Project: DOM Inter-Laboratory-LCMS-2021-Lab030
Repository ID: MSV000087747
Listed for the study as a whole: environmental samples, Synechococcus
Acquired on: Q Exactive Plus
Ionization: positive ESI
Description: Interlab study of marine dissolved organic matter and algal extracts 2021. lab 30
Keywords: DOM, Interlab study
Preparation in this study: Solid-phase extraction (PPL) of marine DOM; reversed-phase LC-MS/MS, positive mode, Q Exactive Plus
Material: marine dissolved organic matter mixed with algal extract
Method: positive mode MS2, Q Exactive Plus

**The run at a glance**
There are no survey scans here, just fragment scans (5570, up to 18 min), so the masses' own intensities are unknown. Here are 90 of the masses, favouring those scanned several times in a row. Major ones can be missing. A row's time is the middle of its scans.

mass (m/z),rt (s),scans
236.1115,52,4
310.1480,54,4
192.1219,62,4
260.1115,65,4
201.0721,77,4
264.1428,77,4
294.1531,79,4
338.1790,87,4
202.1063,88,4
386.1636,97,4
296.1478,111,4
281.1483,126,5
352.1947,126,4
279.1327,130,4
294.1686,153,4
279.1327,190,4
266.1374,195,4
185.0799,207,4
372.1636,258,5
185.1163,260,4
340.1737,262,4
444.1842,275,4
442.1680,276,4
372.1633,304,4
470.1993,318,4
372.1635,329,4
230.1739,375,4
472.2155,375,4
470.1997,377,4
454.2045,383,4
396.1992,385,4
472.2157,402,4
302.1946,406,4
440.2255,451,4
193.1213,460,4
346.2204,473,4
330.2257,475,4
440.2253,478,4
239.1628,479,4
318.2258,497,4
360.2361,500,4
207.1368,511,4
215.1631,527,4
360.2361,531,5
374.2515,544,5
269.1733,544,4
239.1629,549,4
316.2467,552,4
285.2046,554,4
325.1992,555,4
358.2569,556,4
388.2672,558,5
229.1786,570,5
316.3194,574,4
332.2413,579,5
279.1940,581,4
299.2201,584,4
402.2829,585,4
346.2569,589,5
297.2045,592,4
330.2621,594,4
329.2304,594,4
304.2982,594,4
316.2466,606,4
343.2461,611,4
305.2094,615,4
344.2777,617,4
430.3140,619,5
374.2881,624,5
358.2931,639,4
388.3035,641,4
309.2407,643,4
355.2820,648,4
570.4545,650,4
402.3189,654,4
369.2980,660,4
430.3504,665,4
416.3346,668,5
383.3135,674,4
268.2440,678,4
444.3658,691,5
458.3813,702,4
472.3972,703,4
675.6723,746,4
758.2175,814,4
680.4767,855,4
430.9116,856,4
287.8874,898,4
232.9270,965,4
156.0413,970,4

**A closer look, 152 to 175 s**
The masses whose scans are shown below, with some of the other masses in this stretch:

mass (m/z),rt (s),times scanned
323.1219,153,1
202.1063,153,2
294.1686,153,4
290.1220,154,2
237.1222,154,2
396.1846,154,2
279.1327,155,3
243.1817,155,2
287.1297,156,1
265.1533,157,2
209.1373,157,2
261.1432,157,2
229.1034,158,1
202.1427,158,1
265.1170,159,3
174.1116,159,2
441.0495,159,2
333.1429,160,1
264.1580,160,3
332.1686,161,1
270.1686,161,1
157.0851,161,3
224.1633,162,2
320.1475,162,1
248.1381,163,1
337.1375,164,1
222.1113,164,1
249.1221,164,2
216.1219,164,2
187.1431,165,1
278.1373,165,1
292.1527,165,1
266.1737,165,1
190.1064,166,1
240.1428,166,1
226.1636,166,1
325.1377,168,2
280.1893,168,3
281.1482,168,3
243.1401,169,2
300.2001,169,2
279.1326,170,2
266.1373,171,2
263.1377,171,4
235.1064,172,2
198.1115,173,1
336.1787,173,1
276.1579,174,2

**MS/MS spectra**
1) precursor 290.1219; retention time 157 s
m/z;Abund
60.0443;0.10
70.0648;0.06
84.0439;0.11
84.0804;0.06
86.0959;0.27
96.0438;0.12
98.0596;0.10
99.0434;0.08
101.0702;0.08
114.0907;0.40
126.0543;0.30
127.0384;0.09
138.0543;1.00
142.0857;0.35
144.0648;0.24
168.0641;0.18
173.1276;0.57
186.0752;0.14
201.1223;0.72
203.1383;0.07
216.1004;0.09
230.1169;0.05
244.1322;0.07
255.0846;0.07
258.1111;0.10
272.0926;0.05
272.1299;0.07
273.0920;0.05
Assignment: Ion formula C12H20NO7+; adduct and structure open. Estimated probability 0.97. Class: Organooxygen compounds. A better scan would help confirm this.
Peak formulas, by exact mass: 60.0443 = C2H6NO+; 70.0648 = C4H8N+; 84.0439 = C4H6NO+; 84.0804 = C5H10N+; 86.0959 = C5H12N+; 96.0438 = C5H6NO+; 98.0596 = C5H8NO+; 99.0434 = C5H7O2+; 114.0907 = C6H12NO+; 126.0543 = C6H8NO2+; 127.0384 = C6H7O3+; 138.0543 = C7H8NO2+; 142.0857 = C7H12NO2+; 144.0648 = C6H10NO3+; 168.0641 = C8H10NO3+; 186.0752 = C8H12NO4+; 255.0846 = C12H15O6+ loss of H2O + NH3
Candidates for C12H19NO7 [M+H]+, with the chance of each: C=C(C)C(=O)OC1OC(CO)C(O)C(O)C1NC(C)=O: 12%; CC(=O)N(C(=O)C1CC1)C1C(O)OC(CO)C(O)C1O (in silico): 4%; C=C(C)C(=O)OCC1OC(O)C(NC(C)=O)C(O)C1O: 3%; other: 81%

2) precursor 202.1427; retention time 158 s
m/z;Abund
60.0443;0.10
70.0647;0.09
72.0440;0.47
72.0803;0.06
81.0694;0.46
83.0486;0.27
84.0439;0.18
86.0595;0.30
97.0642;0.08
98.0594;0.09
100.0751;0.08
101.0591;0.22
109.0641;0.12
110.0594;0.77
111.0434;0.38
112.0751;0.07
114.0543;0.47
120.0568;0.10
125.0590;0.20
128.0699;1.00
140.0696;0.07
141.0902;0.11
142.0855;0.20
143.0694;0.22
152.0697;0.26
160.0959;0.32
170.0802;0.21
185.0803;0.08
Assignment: Likely formula C10H19NO3 ([M+H]+, ion C10H20NO3+). Estimated probability 0.87.
Peak formulas, by exact mass: 60.0443 = C2H6NO+; 70.0647 = C4H8N+; 72.0440 = C3H6NO+; 72.0803 = C4H10N+; 81.0694 = C6H9+; 83.0486 = C5H7O+; 84.0439 = C4H6NO+; 86.0595 = C4H8NO+; 97.0642 = C6H9O+; 98.0594 = C5H8NO+; 100.0751 = C5H10NO+; 101.0591 = C5H9O2+; 109.0641 = C7H9O+; 110.0594 = C6H8NO+; 111.0434 = C6H7O2+; 112.0751 = C6H10NO+ loss of C4H10O2; 114.0543 = C5H8NO2+ loss of C5H12O; 125.0590 = C7H9O2+; 128.0699 = C6H10NO2+ loss of C4H10O; 140.0696 = C7H10NO2+; 141.0902 = C8H13O2+ loss of C2H7NO; 142.0855 = C7H12NO2+ loss of C3H8O; 143.0694 = C7H11O3+ loss of C3H9N; 160.0959 = C7H14NO3+ loss of C3H6

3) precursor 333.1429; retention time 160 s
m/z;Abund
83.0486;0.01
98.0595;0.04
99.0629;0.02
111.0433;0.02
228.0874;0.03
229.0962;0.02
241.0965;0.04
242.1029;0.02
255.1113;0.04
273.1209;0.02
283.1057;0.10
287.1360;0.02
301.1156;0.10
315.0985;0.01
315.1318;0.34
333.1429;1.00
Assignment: Likely formula C17H20N2O5 ([M+H]+, ion C17H21N2O5+). Estimated probability 0.88.
Peak formulas, by exact mass: 83.0486 = C5H7O+; 98.0595 = C5H8NO+; 111.0433 = C6H7O2+; 229.0962 = C13H13N2O2+; 241.0965 = C14H13N2O2+ loss of C3H8O3; 255.1113 = C15H15N2O2+ loss of C2H6O3; 273.1209 = C15H17N2O3+ loss of C2H4O2; 283.1057 = C16H15N2O3+; 315.1318 = C17H19N2O4+ loss of H2O; 333.1429 = C17H21N2O5+ (precursor)

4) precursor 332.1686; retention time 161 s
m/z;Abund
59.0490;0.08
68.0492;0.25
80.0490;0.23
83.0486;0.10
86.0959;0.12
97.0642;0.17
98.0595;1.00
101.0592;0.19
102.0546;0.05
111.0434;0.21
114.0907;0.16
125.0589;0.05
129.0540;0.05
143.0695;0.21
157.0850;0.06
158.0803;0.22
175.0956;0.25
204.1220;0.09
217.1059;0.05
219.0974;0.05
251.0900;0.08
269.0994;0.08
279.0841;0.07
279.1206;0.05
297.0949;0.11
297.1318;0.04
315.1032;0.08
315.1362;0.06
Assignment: Likely formula C15H25NO7 ([M+H]+, ion C15H26NO7+). Estimated probability 0.78.
Peak formulas, by exact mass: 59.0490 = C3H7O+; 68.0492 = C4H6N+; 80.0490 = C5H6N+; 83.0486 = C5H7O+; 86.0959 = C5H12N+; 97.0642 = C6H9O+; 98.0595 = C5H8NO+; 101.0592 = C5H9O2+; 102.0546 = C4H8NO2+; 111.0434 = C6H7O2+; 114.0907 = C6H12NO+; 125.0589 = C7H9O2+; 129.0540 = C6H9O3+; 143.0695 = C7H11O3+; 157.0850 = C8H13O3+; 158.0803 = C7H12NO3+; 175.0956 = C8H15O4+; 204.1220 = C9H18NO4+; 217.1059 = C10H17O5+; 251.0900 = C13H15O5+; 279.1206 = C15H19O5+ loss of 2 H2O + NH3; 297.1318 = C15H21O6+ loss of H2O + NH3

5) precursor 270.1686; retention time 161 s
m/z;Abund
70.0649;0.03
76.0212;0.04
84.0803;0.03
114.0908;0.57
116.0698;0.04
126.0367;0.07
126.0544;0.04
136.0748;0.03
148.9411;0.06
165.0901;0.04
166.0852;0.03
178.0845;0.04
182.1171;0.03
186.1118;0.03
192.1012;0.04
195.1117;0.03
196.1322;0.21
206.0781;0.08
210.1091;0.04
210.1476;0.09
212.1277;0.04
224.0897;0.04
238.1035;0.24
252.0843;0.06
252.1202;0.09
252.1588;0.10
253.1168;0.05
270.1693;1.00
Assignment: Ion formula C14H24NO4+; adduct and structure open. Estimated probability 0.91.
Peak formulas, by exact mass: 70.0649 = C4H8N+; 84.0803 = C5H10N+; 114.0908 = C6H12NO+; 116.0698 = C5H10NO2+; 126.0544 = C6H8NO2+; 136.0748 = C8H10NO+; 165.0901 = C10H13O2+; 166.0852 = C9H12NO2+; 182.1171 = C10H16NO2+ loss of C4H8O2; 186.1118 = C9H16NO3+ loss of C5H8O; 192.1012 = C11H14NO2+; 196.1322 = C11H18NO2+ loss of C3H6O2; 210.1476 = C12H20NO2+ loss of C2H4O2; 212.1277 = C11H18NO3+ loss of C3H6O; 252.1588 = C14H22NO3+ loss of H2O; 270.1693 = C14H24NO4+ (precursor)

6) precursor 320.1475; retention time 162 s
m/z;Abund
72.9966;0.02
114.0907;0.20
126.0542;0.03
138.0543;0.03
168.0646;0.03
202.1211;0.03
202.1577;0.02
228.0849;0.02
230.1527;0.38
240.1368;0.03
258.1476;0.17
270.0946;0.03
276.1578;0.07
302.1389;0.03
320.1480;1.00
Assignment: Likely formula C17H21NO5 ([M+H]+, ion C17H22NO5+). Estimated probability 0.82.
Peak formulas, by exact mass: 114.0907 = C6H12NO+; 126.0542 = C6H8NO2+; 138.0543 = C7H8NO2+; 168.0646 = C8H10NO3+; 202.1211 = C13H16NO+; 202.1577 = C14H20N+; 228.0849 = C10H14NO5+ loss of C7H8; 230.1527 = C15H20NO+ loss of C2H2O4; 240.1368 = C16H18NO+ loss of CH4O4; 258.1476 = C16H20NO2+ loss of CH2O3; 276.1578 = C16H22NO3+ loss of CO2; 320.1480 = C17H22NO5+ (precursor)

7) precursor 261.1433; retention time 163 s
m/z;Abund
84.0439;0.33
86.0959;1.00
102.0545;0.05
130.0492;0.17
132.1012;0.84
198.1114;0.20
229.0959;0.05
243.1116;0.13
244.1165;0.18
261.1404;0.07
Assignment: [M+H]+ of gamma-Glutamylleucine (C11H20N2O5); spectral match. CC(C)CC(NC(=O)CCC(N)C(=O)O)C(=O)O Isomers are not excluded.
Peak formulas, by exact mass: 84.0439 = C4H6NO+; 86.0959 = C5H12N+; 102.0545 = C4H8NO2+; 130.0492 = C5H8NO3+; 132.1012 = C6H14NO2+; 198.1114 = C10H16NO3+ loss of CH5NO2; 244.1165 = C11H18NO5+ loss of NH3; 261.1404 = C11H21N2O5+ (precursor)

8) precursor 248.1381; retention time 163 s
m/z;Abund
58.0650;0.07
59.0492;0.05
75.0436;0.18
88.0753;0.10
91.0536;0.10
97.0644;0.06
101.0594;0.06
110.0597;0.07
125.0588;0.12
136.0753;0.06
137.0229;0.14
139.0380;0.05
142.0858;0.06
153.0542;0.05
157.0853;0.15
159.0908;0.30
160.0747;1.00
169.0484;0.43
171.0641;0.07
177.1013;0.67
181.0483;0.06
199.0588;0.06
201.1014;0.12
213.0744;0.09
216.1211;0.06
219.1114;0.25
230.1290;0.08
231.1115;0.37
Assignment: Tentatively 3-amino-N-[2-(5-hydroxy-1H-indol-3-yl)ethyl]propanamide, NCCC(=O)NCCc1c[nH]c2ccc(O)cc12 or a related isomer (C13H17N3O2, [M+H]+). Estimated probability 0.52.
Peak formulas, by exact mass: 58.0650 = C3H8N+; 59.0492 = C3H7O+; 75.0436 = C3H7O2+; 88.0753 = C4H10NO+; 91.0536 = C7H7+; 97.0644 = C6H9O+; 101.0594 = C5H9O2+; 110.0597 = C6H8NO+; 125.0588 = C7H9O2+; 136.0753 = C8H10NO+; 142.0858 = C7H12NO2+; 159.0908 = C10H11N2+ loss of C3H7NO2; 160.0747 = C10H10NO+ loss of C3H8N2O; 177.1013 = C10H13N2O+ loss of C3H5NO; 201.1014 = C12H13N2O+ loss of CH5NO; 219.1114 = C12H15N2O2+ loss of CH3N; 231.1115 = C13H15N2O2+ loss of NH3
Candidates for C13H17N3O2 [M+H]+, with the chance of each: 3-amino-N-[2-(5-hydroxy-1H-indol-3-yl)ethyl]propanamide, NCCC(=O)NCCc1c[nH]c2ccc(O)cc12: 18%; other: 82%

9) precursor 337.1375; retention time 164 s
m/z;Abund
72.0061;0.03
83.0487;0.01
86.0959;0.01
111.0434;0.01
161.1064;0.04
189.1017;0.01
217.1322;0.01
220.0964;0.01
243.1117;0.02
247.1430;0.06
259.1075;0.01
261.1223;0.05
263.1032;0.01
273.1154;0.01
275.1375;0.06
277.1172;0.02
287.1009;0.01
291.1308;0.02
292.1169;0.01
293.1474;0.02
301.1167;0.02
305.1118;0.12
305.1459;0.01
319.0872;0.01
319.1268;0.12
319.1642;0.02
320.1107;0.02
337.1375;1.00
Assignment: Ion formula C16H21N2O6+; adduct and structure open. Estimated probability 1.00.
Peak formulas, by exact mass: 83.0487 = C5H7O+; 86.0959 = C5H12N+; 111.0434 = C6H7O2+; 161.1064 = C10H13N2+; 189.1017 = C11H13N2O+; 217.1322 = C13H17N2O+; 220.0964 = C12H14NO3+; 243.1117 = C14H15N2O2+ loss of C2H6O4; 247.1430 = C14H19N2O2+ loss of C2H2O4; 261.1223 = C14H17N2O3+ loss of C2H4O3; 275.1375 = C15H19N2O3+ loss of CH2O3; 277.1172 = C14H17N2O4+ loss of C2H4O2; 287.1009 = C15H15N2O4+; 292.1169 = C15H18NO5+ loss of CH3NO; 293.1474 = C15H21N2O4+ loss of CO2; 301.1167 = C16H17N2O4+ loss of 2 H2O; 305.1118 = C15H17N2O5+ loss of CH4O; 319.1268 = C16H19N2O5+ loss of H2O; 320.1107 = C16H18NO6+ loss of NH3; 337.1375 = C16H21N2O6+ (precursor)

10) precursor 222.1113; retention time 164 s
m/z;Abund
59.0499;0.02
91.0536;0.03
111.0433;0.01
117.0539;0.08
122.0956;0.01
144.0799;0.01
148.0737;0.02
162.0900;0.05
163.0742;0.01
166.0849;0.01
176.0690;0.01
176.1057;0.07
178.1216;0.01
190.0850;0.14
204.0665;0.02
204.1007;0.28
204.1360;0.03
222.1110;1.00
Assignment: Ion formula C12H16NO3+; adduct and structure open. Estimated probability 1.00.
Peak formulas, by exact mass: 91.0536 = C7H7+; 111.0433 = C6H7O2+; 117.0539 = C5H9O3+; 122.0956 = C8H12N+; 144.0799 = C10H10N+ loss of C2H6O3; 162.0900 = C10H12NO+ loss of C2H4O2; 163.0742 = C10H11O2+ loss of C2H5NO; 166.0849 = C9H12NO2+ loss of C3H4O; 176.0690 = C10H10NO2+ loss of C2H6O; 176.1057 = C11H14NO+ loss of CH2O2; 178.1216 = C11H16NO+ loss of CO2; 190.0850 = C11H12NO2+ loss of CH4O; 204.1007 = C12H14NO2+ loss of H2O; 222.1110 = C12H16NO3+ (precursor)

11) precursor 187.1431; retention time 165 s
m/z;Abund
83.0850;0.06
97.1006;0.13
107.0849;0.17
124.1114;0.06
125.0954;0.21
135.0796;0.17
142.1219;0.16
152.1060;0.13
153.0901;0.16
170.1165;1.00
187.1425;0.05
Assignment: Ion formula C9H19N2O2+; adduct and structure open. Estimated probability 1.00.
Peak formulas, by exact mass: 83.0850 = C6H11+; 97.1006 = C7H13+ loss of C2H6N2O2; 107.0849 = C8H11+; 124.1114 = C8H14N+ loss of CH5NO2; 125.0954 = C8H13O+ loss of CH6N2O; 142.1219 = C8H16NO+ loss of CH3NO; 152.1060 = C9H14NO+ loss of H2O + NH3; 170.1165 = C9H16NO2+ loss of NH3; 187.1425 = C9H19N2O2+ (precursor)
Candidates for C9H18N2O2 [M+H]+, with the chance of each: nonanediamide, NC(=O)CCCCCCCC(N)=O: 37%; other: 63%

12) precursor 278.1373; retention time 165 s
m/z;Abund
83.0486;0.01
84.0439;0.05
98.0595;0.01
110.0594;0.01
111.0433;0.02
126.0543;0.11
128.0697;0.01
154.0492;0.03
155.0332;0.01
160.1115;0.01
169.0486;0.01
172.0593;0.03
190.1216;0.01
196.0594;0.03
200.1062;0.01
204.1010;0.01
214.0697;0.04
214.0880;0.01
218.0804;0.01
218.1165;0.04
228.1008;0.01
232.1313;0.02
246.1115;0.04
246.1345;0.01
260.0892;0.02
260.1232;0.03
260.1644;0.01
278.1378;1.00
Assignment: Ion formula C15H20NO4+; adduct and structure open. Estimated probability 1.00.
Peak formulas, by exact mass: 83.0486 = C5H7O+; 84.0439 = C4H6NO+; 98.0595 = C5H8NO+; 110.0594 = C6H8NO+; 111.0433 = C6H7O2+; 126.0543 = C6H8NO2+; 128.0697 = C6H10NO2+; 154.0492 = C7H8NO3+; 155.0332 = C7H7O4+; 160.1115 = C11H14N+; 169.0486 = C8H9O4+; 172.0593 = C7H10NO4+; 190.1216 = C12H16NO+ loss of C3H4O3; 196.0594 = C9H10NO4+ loss of C6H10; 200.1062 = C13H14NO+ loss of C2H6O3; 204.1010 = C12H14NO2+ loss of C3H6O2; 218.0804 = C12H12NO3+ loss of C3H8O; 218.1165 = C13H16NO2+ loss of C2H4O2; 228.1008 = C14H14NO2+; 232.1313 = C14H18NO2+ loss of CH2O2; 246.1115 = C14H16NO3+ loss of CH4O; 278.1378 = C15H20NO4+ (precursor)

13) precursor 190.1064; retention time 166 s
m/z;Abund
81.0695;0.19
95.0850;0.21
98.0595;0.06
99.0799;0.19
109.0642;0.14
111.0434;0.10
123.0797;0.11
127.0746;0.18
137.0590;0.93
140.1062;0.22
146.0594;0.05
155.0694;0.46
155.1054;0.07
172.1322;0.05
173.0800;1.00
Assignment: Ion formula C8H16NO4+; adduct and structure open. Estimated probability 1.00.
Peak formulas, by exact mass: 81.0695 = C6H9+; 95.0850 = C7H11+ loss of CH5NO4; 99.0799 = C6H11O+ loss of C2H5NO3; 109.0642 = C7H9O+; 111.0434 = C6H7O2+; 127.0746 = C7H11O2+ loss of CH5NO2; 137.0590 = C8H9O2+ loss of 2 H2O + NH3; 155.0694 = C8H11O3+ loss of H2O + NH3; 173.0800 = C8H13O4+ loss of NH3

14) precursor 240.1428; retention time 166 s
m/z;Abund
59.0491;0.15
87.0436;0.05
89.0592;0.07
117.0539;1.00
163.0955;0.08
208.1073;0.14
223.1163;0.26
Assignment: Ion formula C9H22NO6+; adduct and structure open. Estimated probability 1.00. Class: Carboxylic acids and derivatives.
Peak formulas, by exact mass: 59.0491 = C3H7O+; 87.0436 = C4H7O2+; 89.0592 = C4H9O2+; 117.0539 = C5H9O3+; 163.0955 = C7H15O4+ loss of C2H7NO2; 223.1163 = C9H19O6+ loss of NH3

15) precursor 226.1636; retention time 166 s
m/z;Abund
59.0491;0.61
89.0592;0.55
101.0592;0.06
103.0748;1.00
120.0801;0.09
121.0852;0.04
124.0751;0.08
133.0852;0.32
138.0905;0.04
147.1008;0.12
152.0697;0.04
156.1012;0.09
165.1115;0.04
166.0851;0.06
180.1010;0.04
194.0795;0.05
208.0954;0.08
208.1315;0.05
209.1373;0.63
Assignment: Tentatively COCCOCCOCCOCCO (C9H20O5, [M+NH4]+). Estimated probability 0.68. Class: Organooxygen compounds.
Peak formulas, by exact mass: 59.0491 = C3H7O+; 89.0592 = C4H9O2+; 101.0592 = C5H9O2+; 103.0748 = C5H11O2+; 133.0852 = C6H13O3+; 147.1008 = C7H15O3+; 156.1012 = C8H14NO2+; 165.1115 = C7H17O4+ loss of C2H7NO; 209.1373 = C9H21O5+ loss of NH3
Candidates for C9H20O5 [M+NH4]+, with the chance of each: COCCOCCOCCOCCO: 68%; other: 32%

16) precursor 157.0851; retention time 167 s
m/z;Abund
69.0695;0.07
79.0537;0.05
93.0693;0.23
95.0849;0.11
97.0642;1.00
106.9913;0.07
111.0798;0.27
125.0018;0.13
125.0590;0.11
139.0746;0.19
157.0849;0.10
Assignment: Ion formula C8H13O3+; adduct and structure open. Estimated probability 1.00.
Peak formulas, by exact mass: 69.0695 = C5H9+ loss of C3H4O3; 79.0537 = C6H7+ loss of C2H6O3; 93.0693 = C7H9+ loss of CH2O2 + H2O; 95.0849 = C7H11+ loss of CH2O3; 97.0642 = C6H9O+ loss of C2H4O2; 111.0798 = C7H11O+ loss of CH2O2; 125.0590 = C7H9O2+ loss of CH4O; 139.0746 = C8H11O2+ loss of H2O; 157.0849 = C8H13O3+ (precursor)

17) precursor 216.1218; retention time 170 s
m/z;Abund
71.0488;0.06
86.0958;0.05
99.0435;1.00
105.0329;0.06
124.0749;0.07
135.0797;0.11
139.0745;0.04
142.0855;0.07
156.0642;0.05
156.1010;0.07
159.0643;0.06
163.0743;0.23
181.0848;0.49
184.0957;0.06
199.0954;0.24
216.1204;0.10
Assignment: Ion formula C10H18NO4+; adduct and structure open. Estimated probability 1.00.
Peak formulas, by exact mass: 71.0488 = C4H7O+; 99.0435 = C5H7O2+; 105.0329 = C7H5O+; 135.0797 = C9H11O+; 139.0745 = C8H11O2+ loss of C2H7NO2; 156.0642 = C7H10NO3+ loss of C3H8O; 156.1010 = C8H14NO2+ loss of C2H4O2; 159.0643 = C7H11O4+ loss of C3H7N; 163.0743 = C10H11O2+ loss of 2 H2O + NH3; 181.0848 = C10H13O3+ loss of H2O + NH3; 184.0957 = C9H14NO3+ loss of CH4O; 199.0954 = C10H15O4+ loss of NH3; 216.1204 = C10H18NO4+ (precursor)

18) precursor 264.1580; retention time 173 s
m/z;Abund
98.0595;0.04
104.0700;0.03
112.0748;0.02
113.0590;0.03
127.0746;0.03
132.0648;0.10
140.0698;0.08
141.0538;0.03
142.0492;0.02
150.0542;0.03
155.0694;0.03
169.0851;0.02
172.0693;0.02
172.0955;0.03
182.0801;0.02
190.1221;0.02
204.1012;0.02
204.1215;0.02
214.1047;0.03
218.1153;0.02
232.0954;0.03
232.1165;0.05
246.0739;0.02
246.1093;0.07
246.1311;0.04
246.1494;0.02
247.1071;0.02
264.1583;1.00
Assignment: Ion formula C15H22NO3+; adduct and structure open. Estimated probability 0.91.
Peak formulas, by exact mass: 98.0595 = C5H8NO+; 104.0700 = C4H10NO2+; 112.0748 = C6H10NO+; 113.0590 = C6H9O2+; 127.0746 = C7H11O2+; 132.0648 = C5H10NO3+; 140.0698 = C7H10NO2+; 141.0538 = C7H9O3+; 142.0492 = C6H8NO3+; 150.0542 = C8H8NO2+; 155.0694 = C8H11O3+; 169.0851 = C9H13O3+ loss of C6H9N; 172.0955 = C8H14NO3+ loss of C7H8; 182.0801 = C9H12NO3+ loss of C6H10; 190.1221 = C12H16NO+ loss of C3H6O2; 204.1012 = C12H14NO2+ loss of C3H8O; 218.1153 = C13H16NO2+ loss of C2H6O; 264.1583 = C15H22NO3+ (precursor)

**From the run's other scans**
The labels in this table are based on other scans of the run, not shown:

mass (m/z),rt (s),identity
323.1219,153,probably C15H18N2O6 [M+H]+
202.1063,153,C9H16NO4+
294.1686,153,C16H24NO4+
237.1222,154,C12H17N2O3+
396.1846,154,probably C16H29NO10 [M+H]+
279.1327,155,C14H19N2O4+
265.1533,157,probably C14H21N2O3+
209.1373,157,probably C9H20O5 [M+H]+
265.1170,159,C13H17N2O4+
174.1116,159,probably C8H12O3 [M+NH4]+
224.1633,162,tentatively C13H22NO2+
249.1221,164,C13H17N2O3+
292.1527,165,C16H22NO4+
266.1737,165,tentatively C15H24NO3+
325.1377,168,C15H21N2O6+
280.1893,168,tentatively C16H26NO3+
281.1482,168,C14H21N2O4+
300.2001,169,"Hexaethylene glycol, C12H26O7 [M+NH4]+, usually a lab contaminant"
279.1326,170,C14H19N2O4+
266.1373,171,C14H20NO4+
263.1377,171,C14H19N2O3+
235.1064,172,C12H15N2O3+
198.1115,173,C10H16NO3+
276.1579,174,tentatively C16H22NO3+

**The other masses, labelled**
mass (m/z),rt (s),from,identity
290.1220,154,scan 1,probably C12H20NO7+
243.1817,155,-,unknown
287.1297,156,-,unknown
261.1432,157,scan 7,"putatively gamma-Glutamylleucine or an isomer, C11H20N2O5 [M+H]+"
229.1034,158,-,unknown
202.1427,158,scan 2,probably C10H19NO3 [M+H]+
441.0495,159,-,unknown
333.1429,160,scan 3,probably C17H20N2O5 [M+H]+
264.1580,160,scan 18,C15H22NO3+
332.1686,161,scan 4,probably C15H25NO7 [M+H]+
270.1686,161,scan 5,C14H24NO4+
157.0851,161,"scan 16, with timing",probably [M+H]+ of the molecule that gives 174.1116 (C8H12O3)
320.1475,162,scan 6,probably C17H21NO5 [M+H]+
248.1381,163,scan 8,"tentatively 3-amino-N-[2-(5-hydroxy-1H-indol-3-yl)ethyl]propanamide or an isomer, C13H17N3O2 [M+H]+"
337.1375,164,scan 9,C16H21N2O6+
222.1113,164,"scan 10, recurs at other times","C12H16NO3+ (perhaps background, or a peak's tail)"
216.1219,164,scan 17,C10H18NO4+
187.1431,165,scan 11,C9H19N2O2+
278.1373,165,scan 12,C15H20NO4+
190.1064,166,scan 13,C8H16NO4+
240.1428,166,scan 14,C9H22NO6+
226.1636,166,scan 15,"tentatively COCCOCCOCCOCCO, C9H20O5 [M+NH4]+, usually a lab contaminant"
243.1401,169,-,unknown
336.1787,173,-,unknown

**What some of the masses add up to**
- At 159 s, 2 masses probably come from one molecule, C8H12O3: 174.1116 [M+NH4]+ and 157.0851 [M+H]+.